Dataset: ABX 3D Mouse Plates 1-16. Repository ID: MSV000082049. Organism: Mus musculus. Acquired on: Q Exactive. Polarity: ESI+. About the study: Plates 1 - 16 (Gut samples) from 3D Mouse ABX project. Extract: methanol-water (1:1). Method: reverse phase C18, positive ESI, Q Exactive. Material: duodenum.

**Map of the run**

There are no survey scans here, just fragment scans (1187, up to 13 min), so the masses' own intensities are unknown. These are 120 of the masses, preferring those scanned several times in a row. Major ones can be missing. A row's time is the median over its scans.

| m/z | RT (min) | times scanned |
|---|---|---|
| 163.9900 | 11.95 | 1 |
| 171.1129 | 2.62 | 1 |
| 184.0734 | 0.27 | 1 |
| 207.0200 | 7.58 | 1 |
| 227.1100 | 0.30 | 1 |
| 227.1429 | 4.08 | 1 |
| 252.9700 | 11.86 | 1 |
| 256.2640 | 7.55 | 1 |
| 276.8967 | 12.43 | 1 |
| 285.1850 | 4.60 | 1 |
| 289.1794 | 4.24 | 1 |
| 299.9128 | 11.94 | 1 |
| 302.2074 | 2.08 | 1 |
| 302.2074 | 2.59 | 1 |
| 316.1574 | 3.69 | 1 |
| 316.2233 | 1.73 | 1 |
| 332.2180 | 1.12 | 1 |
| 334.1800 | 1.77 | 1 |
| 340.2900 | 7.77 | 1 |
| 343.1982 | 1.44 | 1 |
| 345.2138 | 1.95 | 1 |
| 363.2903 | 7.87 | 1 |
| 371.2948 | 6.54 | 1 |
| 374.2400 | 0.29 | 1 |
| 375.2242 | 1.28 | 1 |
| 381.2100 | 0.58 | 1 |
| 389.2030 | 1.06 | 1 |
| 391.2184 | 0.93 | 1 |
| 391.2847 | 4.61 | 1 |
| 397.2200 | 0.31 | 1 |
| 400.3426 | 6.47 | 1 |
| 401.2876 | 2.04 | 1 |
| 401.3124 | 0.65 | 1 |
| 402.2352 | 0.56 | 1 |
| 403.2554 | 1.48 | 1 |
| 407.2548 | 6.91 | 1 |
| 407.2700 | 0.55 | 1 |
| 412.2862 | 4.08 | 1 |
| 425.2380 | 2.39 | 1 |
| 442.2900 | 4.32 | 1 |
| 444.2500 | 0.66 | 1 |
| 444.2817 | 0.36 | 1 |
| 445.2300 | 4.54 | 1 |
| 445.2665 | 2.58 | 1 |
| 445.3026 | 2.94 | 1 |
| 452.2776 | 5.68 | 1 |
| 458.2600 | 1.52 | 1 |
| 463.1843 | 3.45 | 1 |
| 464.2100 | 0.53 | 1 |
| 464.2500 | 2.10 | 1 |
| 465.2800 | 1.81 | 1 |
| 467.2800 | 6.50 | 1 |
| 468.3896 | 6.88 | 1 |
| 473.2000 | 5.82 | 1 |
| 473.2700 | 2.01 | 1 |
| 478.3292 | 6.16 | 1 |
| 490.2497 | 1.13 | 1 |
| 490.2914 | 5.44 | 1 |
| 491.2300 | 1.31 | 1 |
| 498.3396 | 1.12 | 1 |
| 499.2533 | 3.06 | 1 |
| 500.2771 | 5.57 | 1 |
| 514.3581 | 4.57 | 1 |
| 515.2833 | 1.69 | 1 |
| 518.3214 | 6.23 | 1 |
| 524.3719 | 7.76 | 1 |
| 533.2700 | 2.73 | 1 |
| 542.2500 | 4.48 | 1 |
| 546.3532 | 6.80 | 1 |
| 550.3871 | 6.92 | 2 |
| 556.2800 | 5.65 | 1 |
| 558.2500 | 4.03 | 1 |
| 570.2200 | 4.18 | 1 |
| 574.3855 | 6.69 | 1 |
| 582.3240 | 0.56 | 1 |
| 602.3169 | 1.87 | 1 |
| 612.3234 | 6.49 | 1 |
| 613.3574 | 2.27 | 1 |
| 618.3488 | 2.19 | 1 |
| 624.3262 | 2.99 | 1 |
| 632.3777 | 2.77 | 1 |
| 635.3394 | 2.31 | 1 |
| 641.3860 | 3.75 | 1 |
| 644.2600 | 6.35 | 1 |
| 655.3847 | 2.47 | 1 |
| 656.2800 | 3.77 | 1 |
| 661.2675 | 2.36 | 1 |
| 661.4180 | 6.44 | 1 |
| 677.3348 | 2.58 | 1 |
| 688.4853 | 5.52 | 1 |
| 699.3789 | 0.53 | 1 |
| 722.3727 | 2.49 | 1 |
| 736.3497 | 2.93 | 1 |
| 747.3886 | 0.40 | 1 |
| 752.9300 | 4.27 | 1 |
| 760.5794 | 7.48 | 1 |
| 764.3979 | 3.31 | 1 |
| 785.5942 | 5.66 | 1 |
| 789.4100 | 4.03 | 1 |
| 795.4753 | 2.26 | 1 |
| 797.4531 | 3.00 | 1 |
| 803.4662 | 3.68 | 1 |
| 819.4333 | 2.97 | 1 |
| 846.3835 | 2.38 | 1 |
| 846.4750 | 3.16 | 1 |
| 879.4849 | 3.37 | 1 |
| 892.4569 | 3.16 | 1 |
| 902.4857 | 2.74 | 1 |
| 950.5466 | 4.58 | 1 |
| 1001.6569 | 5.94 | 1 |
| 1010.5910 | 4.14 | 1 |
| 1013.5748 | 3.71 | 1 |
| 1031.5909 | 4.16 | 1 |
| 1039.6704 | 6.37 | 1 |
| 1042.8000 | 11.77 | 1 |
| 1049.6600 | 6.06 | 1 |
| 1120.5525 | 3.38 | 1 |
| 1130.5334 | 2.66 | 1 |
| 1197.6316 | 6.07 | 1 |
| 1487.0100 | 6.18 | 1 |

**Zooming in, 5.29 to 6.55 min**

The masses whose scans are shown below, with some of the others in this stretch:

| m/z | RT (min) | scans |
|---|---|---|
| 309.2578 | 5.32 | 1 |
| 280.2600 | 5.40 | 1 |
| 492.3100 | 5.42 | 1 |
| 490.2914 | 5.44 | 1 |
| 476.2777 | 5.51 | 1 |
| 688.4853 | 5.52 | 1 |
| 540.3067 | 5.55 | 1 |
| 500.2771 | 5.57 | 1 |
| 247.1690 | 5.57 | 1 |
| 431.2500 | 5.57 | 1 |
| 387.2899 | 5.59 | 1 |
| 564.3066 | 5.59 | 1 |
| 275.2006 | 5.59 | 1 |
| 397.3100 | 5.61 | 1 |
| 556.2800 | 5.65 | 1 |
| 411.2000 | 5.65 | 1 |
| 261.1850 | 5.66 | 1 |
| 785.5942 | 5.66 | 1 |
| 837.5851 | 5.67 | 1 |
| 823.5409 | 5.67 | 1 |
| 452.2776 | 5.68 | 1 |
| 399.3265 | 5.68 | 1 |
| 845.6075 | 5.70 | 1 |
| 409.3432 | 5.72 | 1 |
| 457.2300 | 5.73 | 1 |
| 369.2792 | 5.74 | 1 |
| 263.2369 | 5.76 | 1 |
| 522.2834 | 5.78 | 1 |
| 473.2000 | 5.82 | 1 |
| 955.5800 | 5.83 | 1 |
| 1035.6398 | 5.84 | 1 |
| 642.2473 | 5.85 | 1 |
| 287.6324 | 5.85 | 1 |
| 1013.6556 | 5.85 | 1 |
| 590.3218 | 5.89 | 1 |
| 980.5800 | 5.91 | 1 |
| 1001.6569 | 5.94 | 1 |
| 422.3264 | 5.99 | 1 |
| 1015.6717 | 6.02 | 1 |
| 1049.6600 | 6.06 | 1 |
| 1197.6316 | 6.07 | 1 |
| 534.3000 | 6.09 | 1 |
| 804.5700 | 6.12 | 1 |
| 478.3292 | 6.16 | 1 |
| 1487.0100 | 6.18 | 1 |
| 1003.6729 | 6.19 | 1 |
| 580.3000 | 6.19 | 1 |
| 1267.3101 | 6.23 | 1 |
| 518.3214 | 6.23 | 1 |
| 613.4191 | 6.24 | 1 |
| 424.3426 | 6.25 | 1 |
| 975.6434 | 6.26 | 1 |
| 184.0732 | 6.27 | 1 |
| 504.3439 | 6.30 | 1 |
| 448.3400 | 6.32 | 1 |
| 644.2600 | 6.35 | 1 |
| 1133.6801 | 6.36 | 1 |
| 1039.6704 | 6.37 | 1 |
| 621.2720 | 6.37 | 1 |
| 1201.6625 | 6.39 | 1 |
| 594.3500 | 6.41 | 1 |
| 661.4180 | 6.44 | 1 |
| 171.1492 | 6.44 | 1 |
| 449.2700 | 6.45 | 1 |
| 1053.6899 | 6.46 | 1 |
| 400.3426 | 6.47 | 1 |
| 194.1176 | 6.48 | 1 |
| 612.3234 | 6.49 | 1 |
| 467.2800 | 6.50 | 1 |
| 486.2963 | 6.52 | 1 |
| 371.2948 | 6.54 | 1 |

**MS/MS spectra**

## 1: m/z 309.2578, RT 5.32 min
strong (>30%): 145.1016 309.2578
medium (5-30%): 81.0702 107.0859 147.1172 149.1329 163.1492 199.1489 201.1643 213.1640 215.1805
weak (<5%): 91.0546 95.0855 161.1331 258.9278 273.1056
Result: Ion formula probably C23H33+. (p = 0.58).
Fragment ions:
- 309.2578: precursor
- 215.1805: C16H23+ (C7H10 lost)
- 213.1640: C16H21+ (C7H12 lost)
- 201.1643: C15H21+
- 199.1489: C15H19+
- 163.1492: C12H19+
- 161.1331: C12H17+
- 149.1329: C11H17+
- 147.1172: C11H15+
- 145.1016: C11H13+
- 107.0859: C8H11+
- 95.0855: C7H11+
- 91.0546: C7H7+
- 81.0702: C6H9+

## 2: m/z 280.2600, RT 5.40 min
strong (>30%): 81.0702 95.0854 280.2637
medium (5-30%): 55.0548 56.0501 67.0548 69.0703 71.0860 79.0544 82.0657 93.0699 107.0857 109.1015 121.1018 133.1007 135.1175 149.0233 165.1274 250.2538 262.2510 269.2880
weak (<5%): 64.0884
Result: Neutral losses: H2O to 262.2510. Small ions: 79.0544 C6H7+, 71.0860 C5H11+, 69.0703 C5H9+, 67.0548 C5H7+, 56.0501 C3H6N+, 55.0548 C4H7+.

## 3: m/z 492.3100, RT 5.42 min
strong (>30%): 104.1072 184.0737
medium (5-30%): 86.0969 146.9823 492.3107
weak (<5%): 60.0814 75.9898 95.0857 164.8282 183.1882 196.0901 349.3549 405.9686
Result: Tentatively the lipid LPC 16:2 (C24H46NO7P, [M+H]+). (p = 0.65).
Fragment ions:
- 492.3107: precursor
- 184.0737: C5H15NO4P+
- 104.1072: C5H14NO+
- 86.0969: C5H12N+
- 60.0814: C3H10N+

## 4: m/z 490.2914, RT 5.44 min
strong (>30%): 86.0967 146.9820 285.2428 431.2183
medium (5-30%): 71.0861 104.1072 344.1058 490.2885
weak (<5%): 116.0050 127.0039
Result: C22H46NO7P, [M+Na]+: LPC 14:0 or an isomer (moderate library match).
Fragment ions:
- 490.2885: precursor
- 431.2183: C19H37NaO7P+ (C3H9N lost)
- 285.2428: C17H33O3+
- 146.9820: C2H5NaO4P+
- 104.1072: C5H14NO+
- 86.0967: C5H12N+

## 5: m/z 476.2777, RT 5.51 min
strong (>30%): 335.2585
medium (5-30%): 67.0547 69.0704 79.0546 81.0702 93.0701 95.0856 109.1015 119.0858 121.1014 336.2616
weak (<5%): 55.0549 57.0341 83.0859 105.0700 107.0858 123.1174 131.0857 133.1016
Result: lysophosphatidylethanolamine; LPE 18:3; C23H42NO7P; [M+H]+. Double-bond position and branching are not determined.
Fragment ions:
- 335.2585: C21H35O3+
- 121.1014: C9H13+
- 119.0858: C9H11+
- 109.1015: C8H13+
- 95.0856: C7H11+
- 93.0701: C7H9+
- 81.0702: C6H9+
- 79.0546: C6H7+
- 69.0704: C5H9+
- 67.0547: C5H7+

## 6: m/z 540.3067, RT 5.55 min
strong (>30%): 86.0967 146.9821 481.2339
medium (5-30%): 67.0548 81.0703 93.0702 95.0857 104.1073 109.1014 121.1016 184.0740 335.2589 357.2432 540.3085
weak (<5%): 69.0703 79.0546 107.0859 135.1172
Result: Tentatively the lipid LPC 18:3 (C26H48NO7P, [M+Na]+). (p = 0.64).
Fragment ions:
- 540.3085: precursor
- 481.2339: C23H39NaO7P+ (C3H9N lost)
- 357.2432: C23H33O3+
- 335.2589: C21H35O3+
- 146.9821: C2H5NaO4P+
- 121.1016: C9H13+
- 109.1014: C8H13+
- 104.1073: C5H14NO+
- 95.0857: C7H11+
- 93.0702: C7H9+
- 86.0967: C5H12N+
- 81.0703: C6H9+
- 67.0548: C5H7+

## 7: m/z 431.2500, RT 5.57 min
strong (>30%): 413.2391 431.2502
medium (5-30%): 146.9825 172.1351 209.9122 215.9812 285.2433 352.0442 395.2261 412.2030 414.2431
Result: Ion formula probably C28H32FN2O+. This scan alone may not settle the call. (p = 0.76).
Fragment ions:
- 431.2502: precursor
- 413.2391: C28H30FN2+ (H2O lost)
- 395.2261: C28H29NO+•

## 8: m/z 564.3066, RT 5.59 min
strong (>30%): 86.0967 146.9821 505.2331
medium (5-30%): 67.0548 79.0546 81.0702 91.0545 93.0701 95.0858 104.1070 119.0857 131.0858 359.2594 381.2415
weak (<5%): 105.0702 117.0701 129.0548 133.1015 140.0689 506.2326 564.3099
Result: Probably LPC 20:5, C28H48NO7P, as [M+Na]+. (p = 0.81).
Fragment ions:
- 564.3099: precursor
- 505.2331: C25H39NaO7P+ (C3H9N lost)
- 359.2594: C23H35O3+
- 146.9821: C2H5NaO4P+
- 131.0858: C10H11+
- 119.0857: C9H11+
- 104.1070: C5H14NO+
- 95.0858: C7H11+
- 93.0701: C7H9+
- 91.0545: C7H7+
- 86.0967: C5H12N+
- 81.0702: C6H9+
- 79.0546: C6H7+
- 67.0548: C5H7+

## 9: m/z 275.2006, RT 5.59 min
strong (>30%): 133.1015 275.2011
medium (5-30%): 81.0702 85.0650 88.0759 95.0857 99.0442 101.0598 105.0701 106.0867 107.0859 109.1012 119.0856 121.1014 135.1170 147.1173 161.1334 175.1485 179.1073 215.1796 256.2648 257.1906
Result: Neutral losses: H2O to 257.1906, C2H4O2 to 215.1796. Small ions: 161.1334 C12H17+, 147.1173 C11H15+, 135.1170 C10H15+, 133.1015 C10H13+, 121.1014 C9H13+, 119.0856 C9H11+, 109.1012 C8H13+, 107.0859 C8H11+, 105.0701 C8H9+, 101.0598 C5H9O2+, 99.0442 C5H7O2+, 95.0857 C7H11+, 85.0650 C5H9O+, 81.0702 C6H9+.

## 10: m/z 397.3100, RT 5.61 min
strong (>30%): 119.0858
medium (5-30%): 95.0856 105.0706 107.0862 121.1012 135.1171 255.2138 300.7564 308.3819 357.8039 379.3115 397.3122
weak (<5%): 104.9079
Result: Ion formula probably C27H41O2+. (p = 0.59).
Fragment ions:
- 397.3122: precursor
- 135.1171: C10H15+
- 121.1012: C9H13+
- 119.0858: C9H11+
- 107.0862: C8H11+
- 105.0706: C8H9+
- 95.0856: C7H11+

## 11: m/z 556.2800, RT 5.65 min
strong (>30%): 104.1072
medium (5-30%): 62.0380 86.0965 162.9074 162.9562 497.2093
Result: Probably LPC 18:3, C26H48NO7P, as [M+K]+. (p = 0.73).
Fragment ions:
- 497.2093: C23H39KO7P+ (C3H9N lost)
- 162.9562: C2H5KO4P+
- 104.1072: C5H14NO+
- 86.0965: C5H12N+

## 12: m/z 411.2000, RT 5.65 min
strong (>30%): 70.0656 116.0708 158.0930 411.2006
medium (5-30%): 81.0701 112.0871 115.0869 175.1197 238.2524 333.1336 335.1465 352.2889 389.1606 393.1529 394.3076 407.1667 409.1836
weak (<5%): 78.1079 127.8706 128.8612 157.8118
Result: Small ions: 116.0708 C5H10NO2+, 115.0869 C5H11N2O+, 112.0871 C5H10N3+, 81.0701 C6H9+, 70.0656 C4H8N+.

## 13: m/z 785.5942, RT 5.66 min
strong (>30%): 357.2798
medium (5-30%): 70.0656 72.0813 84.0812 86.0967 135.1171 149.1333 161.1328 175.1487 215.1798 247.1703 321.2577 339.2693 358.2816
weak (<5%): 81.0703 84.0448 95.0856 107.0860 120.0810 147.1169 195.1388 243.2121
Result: Small ions: 161.1328 C12H17+, 149.1333 C11H17+, 135.1171 C10H15+, 86.0967 C5H12N+, 84.0812 C5H10N+, 72.0813 C4H10N+, 70.0656 C4H8N+.

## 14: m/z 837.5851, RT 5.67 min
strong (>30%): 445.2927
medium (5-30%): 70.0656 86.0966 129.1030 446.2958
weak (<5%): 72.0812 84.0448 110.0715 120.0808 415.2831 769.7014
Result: Small ions: 86.0966 C5H12N+, 70.0656 C4H8N+.

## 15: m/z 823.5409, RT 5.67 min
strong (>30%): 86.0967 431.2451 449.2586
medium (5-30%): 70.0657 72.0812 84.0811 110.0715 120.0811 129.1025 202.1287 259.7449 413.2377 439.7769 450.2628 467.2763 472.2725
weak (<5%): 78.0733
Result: Small ions: 120.0811 C8H10N+, 110.0715 C5H8N3+, 86.0967 C5H12N+, 84.0811 C5H10N+, 72.0812 C4H10N+, 70.0657 C4H8N+.

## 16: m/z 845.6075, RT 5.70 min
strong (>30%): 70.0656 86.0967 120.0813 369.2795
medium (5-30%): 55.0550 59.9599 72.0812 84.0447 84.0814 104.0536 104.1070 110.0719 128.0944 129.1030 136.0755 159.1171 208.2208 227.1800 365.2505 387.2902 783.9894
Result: Small ions: 159.1171 C12H15+, 120.0813 C8H10N+, 104.1070 C5H14NO+, 86.0967 C5H12N+, 84.0814 C5H10N+, 84.0447 C4H6NO+, 72.0812 C4H10N+, 70.0656 C4H8N+, 55.0550 C4H7+.

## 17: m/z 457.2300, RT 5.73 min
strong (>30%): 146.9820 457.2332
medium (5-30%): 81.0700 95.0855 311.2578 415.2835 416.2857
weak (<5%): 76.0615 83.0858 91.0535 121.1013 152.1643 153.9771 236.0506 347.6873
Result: Small ions: 121.1013 C9H13+, 95.0855 C7H11+, 83.0858 C6H11+, 81.0700 C6H9+.

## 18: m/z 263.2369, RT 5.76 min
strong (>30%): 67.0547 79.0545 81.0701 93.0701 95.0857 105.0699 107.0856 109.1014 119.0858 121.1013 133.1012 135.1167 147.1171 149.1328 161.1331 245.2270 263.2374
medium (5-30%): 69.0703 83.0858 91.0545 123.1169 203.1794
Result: The ion is C18H31O+. (p = 1.00).
Fragment ions:
- 263.2374: precursor
- 245.2270: C18H29+ (H2O lost)
- 203.1794: C15H23+ (C3H8O lost)
- 161.1331: C12H17+
- 149.1328: C11H17+
- 147.1171: C11H15+
- 135.1167: C10H15+
- 133.1012: C10H13+
- 123.1169: C9H15+
- 121.1013: C9H13+
- 119.0858: C9H11+
- 109.1014: C8H13+
- 107.0856: C8H11+
- 105.0699: C8H9+
- 95.0857: C7H11+
- 93.0701: C7H9+
- 91.0545: C7H7+
- 83.0858: C6H11+
- 81.0701: C6H9+
- 79.0545: C6H7+
- 69.0703: C5H9+
- 67.0547: C5H7+

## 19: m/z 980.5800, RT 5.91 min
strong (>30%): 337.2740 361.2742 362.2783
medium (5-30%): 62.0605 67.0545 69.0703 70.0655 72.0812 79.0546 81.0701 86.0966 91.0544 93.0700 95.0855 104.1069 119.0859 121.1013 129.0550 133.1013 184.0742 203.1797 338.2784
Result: Small ions: 133.1013 C10H13+, 129.0550 C6H9O3+, 121.1013 C9H13+, 119.0859 C9H11+, 104.1069 C5H14NO+, 95.0855 C7H11+, 93.0700 C7H9+, 91.0544 C7H7+, 86.0966 C5H12N+, 81.0701 C6H9+, 79.0546 C6H7+, 72.0812 C4H10N+, 70.0655 C4H8N+, 69.0703 C5H9+, 67.0545 C5H7+, 62.0605 C2H8NO+.

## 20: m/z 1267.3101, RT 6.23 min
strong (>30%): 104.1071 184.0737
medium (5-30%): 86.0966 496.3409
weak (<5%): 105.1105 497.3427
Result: Small ions: 104.1071 C5H14NO+, 86.0966 C5H12N+.

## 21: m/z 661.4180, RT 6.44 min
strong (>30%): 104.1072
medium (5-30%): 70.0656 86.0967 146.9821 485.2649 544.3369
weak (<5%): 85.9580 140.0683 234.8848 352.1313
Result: Small ions: 104.1072 C5H14NO+, 86.0967 C5H12N+, 70.0656 C4H8N+.

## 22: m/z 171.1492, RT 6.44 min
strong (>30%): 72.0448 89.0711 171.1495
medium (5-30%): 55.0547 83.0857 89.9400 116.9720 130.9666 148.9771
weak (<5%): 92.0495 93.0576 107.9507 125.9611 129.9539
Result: Tentatively 3-Cyclohexyl-1,1-dimethylurea, CN(C)C(=O)NC1CCCCC1 (C9H18N2O, [M+H]+). (p = 0.58).
Fragment ions:
- 171.1495: precursor
- 92.0495: C6H6N+
- 89.0711: C3H9N2O+ (C6H10 lost)
- 83.0857: C6H11+ (C3H8N2O lost)
- 72.0448: C3H6NO+ (C6H13N lost)
- 55.0547: C4H7+
Structure candidates for C9H18N2O [M+H]+, most likely first:
- 3-Cyclohexyl-1,1-dimethylurea, CN(C)C(=O)NC1CCCCC1 58%
- something else 42%

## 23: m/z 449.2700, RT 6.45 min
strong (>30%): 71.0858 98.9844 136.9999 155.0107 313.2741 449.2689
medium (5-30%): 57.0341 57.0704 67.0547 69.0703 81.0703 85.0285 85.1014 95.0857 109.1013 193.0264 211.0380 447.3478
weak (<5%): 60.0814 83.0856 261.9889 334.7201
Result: Small ions: 109.1013 C8H13+, 95.0857 C7H11+, 85.1014 C6H13+, 85.0285 C4H5O2+, 81.0703 C6H9+, 71.0858 C5H11+, 69.0703 C5H9+, 67.0547 C5H7+, 57.0704 C4H9+, 57.0341 C3H5O+.

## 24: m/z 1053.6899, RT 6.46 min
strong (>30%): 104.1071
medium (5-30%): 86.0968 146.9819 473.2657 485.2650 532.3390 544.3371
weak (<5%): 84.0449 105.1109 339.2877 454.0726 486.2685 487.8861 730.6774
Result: Small ions: 104.1071 C5H14NO+, 86.0968 C5H12N+.

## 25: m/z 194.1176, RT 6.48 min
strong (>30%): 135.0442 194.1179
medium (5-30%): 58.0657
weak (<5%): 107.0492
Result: Tentatively (4-carboxyphenyl)methyl-trimethylazanium, C[N+](C)(C)Cc1ccc(C(=O)O)cc1 (C11H16NO2, [M]+). (p = 0.58).
Fragment ions:
- 194.1179: precursor
- 135.0442: C8H7O2+ (C3H9N lost)
- 107.0492: C7H7O+ (C4H9NO lost)
- 58.0657: C3H8N+
Structure candidates for C11H16NO2 [M]+, most likely first:
- (4-carboxyphenyl)methyl-trimethylazanium, C[N+](C)(C)Cc1ccc(C(=O)O)cc1 58%
- (3-carboxyphenyl)methyl-trimethylazanium, C[N+](C)(C)Cc1cccc(C(=O)O)c1 6%
- something else 36%

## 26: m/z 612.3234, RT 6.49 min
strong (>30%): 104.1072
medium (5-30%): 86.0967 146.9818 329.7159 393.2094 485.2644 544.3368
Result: Small ions: 104.1072 C5H14NO+, 86.0967 C5H12N+.

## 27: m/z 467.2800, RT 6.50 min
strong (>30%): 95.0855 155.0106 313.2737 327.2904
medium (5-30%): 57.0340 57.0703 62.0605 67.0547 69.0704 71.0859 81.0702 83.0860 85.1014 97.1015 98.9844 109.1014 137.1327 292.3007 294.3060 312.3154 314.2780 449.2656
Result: Ion formula probably C22H44O8P+. (p = 0.68).
Fragment ions:
- 449.2656: C22H42O7P+ (H2O lost)
- 327.2904: C20H39O3+
- 313.2737: C19H37O3+
- 155.0106: C3H8O5P+
- 137.1327: C10H17+
- 109.1014: C8H13+
- 98.9844: H4O4P+
- 97.1015: C7H13+
- 95.0855: C7H11+
- 85.1014: C6H13+
- 83.0860: C6H11+
- 81.0702: C6H9+
- 71.0859: C5H11+
- 69.0704: C5H9+
- 67.0547: C5H7+
- 57.0703: C4H9+
- 57.0340: C3H5O+

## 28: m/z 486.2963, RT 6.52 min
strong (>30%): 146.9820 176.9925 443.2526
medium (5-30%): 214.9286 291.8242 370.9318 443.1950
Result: Tentatively the lipid LPE O-18:2 (C23H46NO6P, [M+Na]+). This scan alone may not settle the call. (p = 0.52).
Fragment ions:
- 443.2526: C21H41NaO6P+ (C2H5N lost)
- 176.9925: C3H7NaO5P+
- 146.9820: C2H5NaO4P+

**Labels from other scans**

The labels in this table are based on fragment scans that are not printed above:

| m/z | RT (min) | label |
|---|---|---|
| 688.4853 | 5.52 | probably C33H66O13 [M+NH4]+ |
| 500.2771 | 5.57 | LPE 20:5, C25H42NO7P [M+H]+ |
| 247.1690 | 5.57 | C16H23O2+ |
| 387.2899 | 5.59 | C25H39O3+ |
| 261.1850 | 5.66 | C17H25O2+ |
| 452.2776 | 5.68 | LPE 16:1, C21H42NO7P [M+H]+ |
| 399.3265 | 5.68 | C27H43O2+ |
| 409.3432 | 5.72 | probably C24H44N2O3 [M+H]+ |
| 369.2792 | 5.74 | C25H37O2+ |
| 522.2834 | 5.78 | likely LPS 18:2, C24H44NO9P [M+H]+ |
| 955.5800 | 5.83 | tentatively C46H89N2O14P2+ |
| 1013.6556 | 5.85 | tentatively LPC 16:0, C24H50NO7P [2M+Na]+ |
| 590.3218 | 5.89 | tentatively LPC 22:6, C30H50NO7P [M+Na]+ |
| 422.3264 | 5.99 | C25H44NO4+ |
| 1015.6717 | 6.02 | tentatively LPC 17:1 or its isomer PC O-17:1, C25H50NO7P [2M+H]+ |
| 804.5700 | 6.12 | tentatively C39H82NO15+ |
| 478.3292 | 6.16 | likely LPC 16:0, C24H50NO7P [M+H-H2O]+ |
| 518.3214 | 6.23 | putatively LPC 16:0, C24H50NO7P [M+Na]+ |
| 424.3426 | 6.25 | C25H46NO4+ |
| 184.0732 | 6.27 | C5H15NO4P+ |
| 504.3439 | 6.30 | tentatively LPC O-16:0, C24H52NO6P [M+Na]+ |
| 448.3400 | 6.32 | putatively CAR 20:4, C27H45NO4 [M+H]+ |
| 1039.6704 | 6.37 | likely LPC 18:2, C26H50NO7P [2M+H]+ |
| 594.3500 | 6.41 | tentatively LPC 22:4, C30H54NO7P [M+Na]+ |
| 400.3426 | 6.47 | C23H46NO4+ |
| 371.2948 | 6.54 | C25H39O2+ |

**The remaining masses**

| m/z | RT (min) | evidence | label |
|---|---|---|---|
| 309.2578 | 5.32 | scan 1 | tentatively C23H33+ |
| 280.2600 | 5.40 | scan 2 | unknown |
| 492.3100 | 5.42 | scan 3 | tentatively LPC 16:2, C24H46NO7P [M+H]+ |
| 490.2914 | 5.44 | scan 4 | tentatively LPC 14:0 or an isomer, C22H46NO7P [M+Na]+ |
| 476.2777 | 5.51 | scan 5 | LPE 18:3, C23H42NO7P [M+H]+ |
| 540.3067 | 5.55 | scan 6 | tentatively LPC 18:3, C26H48NO7P [M+Na]+ |
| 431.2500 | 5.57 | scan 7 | tentatively C28H32FN2O+ |
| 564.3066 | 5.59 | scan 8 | likely LPC 20:5, C28H48NO7P [M+Na]+ |
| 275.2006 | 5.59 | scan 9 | unknown |
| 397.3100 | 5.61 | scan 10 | tentatively C27H41O2+ |
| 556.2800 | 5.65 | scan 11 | likely LPC 18:3, C26H48NO7P [M+K]+ |
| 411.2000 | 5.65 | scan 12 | unknown |
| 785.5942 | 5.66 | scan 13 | unknown |
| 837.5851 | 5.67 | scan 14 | unknown |
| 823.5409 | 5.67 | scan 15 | unknown |
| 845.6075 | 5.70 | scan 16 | unknown |
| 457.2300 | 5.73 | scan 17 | unknown |
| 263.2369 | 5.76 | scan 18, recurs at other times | C18H31O+ (perhaps background, or a peak's tail) |
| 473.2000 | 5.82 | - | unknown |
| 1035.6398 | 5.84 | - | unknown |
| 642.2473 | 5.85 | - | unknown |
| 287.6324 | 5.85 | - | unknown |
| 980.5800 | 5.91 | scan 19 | unknown |
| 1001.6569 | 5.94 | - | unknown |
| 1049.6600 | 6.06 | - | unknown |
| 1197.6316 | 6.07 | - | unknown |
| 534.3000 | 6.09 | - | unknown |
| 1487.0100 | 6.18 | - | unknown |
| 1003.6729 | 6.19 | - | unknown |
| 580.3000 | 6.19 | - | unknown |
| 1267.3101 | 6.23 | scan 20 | unknown |
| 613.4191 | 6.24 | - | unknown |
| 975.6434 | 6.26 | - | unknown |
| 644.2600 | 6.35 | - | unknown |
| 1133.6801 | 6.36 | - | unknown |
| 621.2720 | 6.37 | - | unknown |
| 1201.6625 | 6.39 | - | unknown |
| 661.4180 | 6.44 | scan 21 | unknown |
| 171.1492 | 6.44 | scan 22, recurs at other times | tentatively 3-Cyclohexyl-1,1-dimethylurea, C9H18N2O [M+H]+ (perhaps background, or a peak's tail) |
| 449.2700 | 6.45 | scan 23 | unknown |
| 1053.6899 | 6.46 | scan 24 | unknown |
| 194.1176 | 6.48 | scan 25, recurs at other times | tentatively (4-carboxyphenyl)methyl-trimethylazanium, C11H16NO2 [M]+, usually a lab contaminant (perhaps background, or a peak's tail) |
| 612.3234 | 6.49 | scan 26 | unknown |
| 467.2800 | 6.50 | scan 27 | tentatively C22H44O8P+ |
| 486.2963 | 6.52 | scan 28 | tentatively LPE O-18:2, C23H46NO6P [M+Na]+ |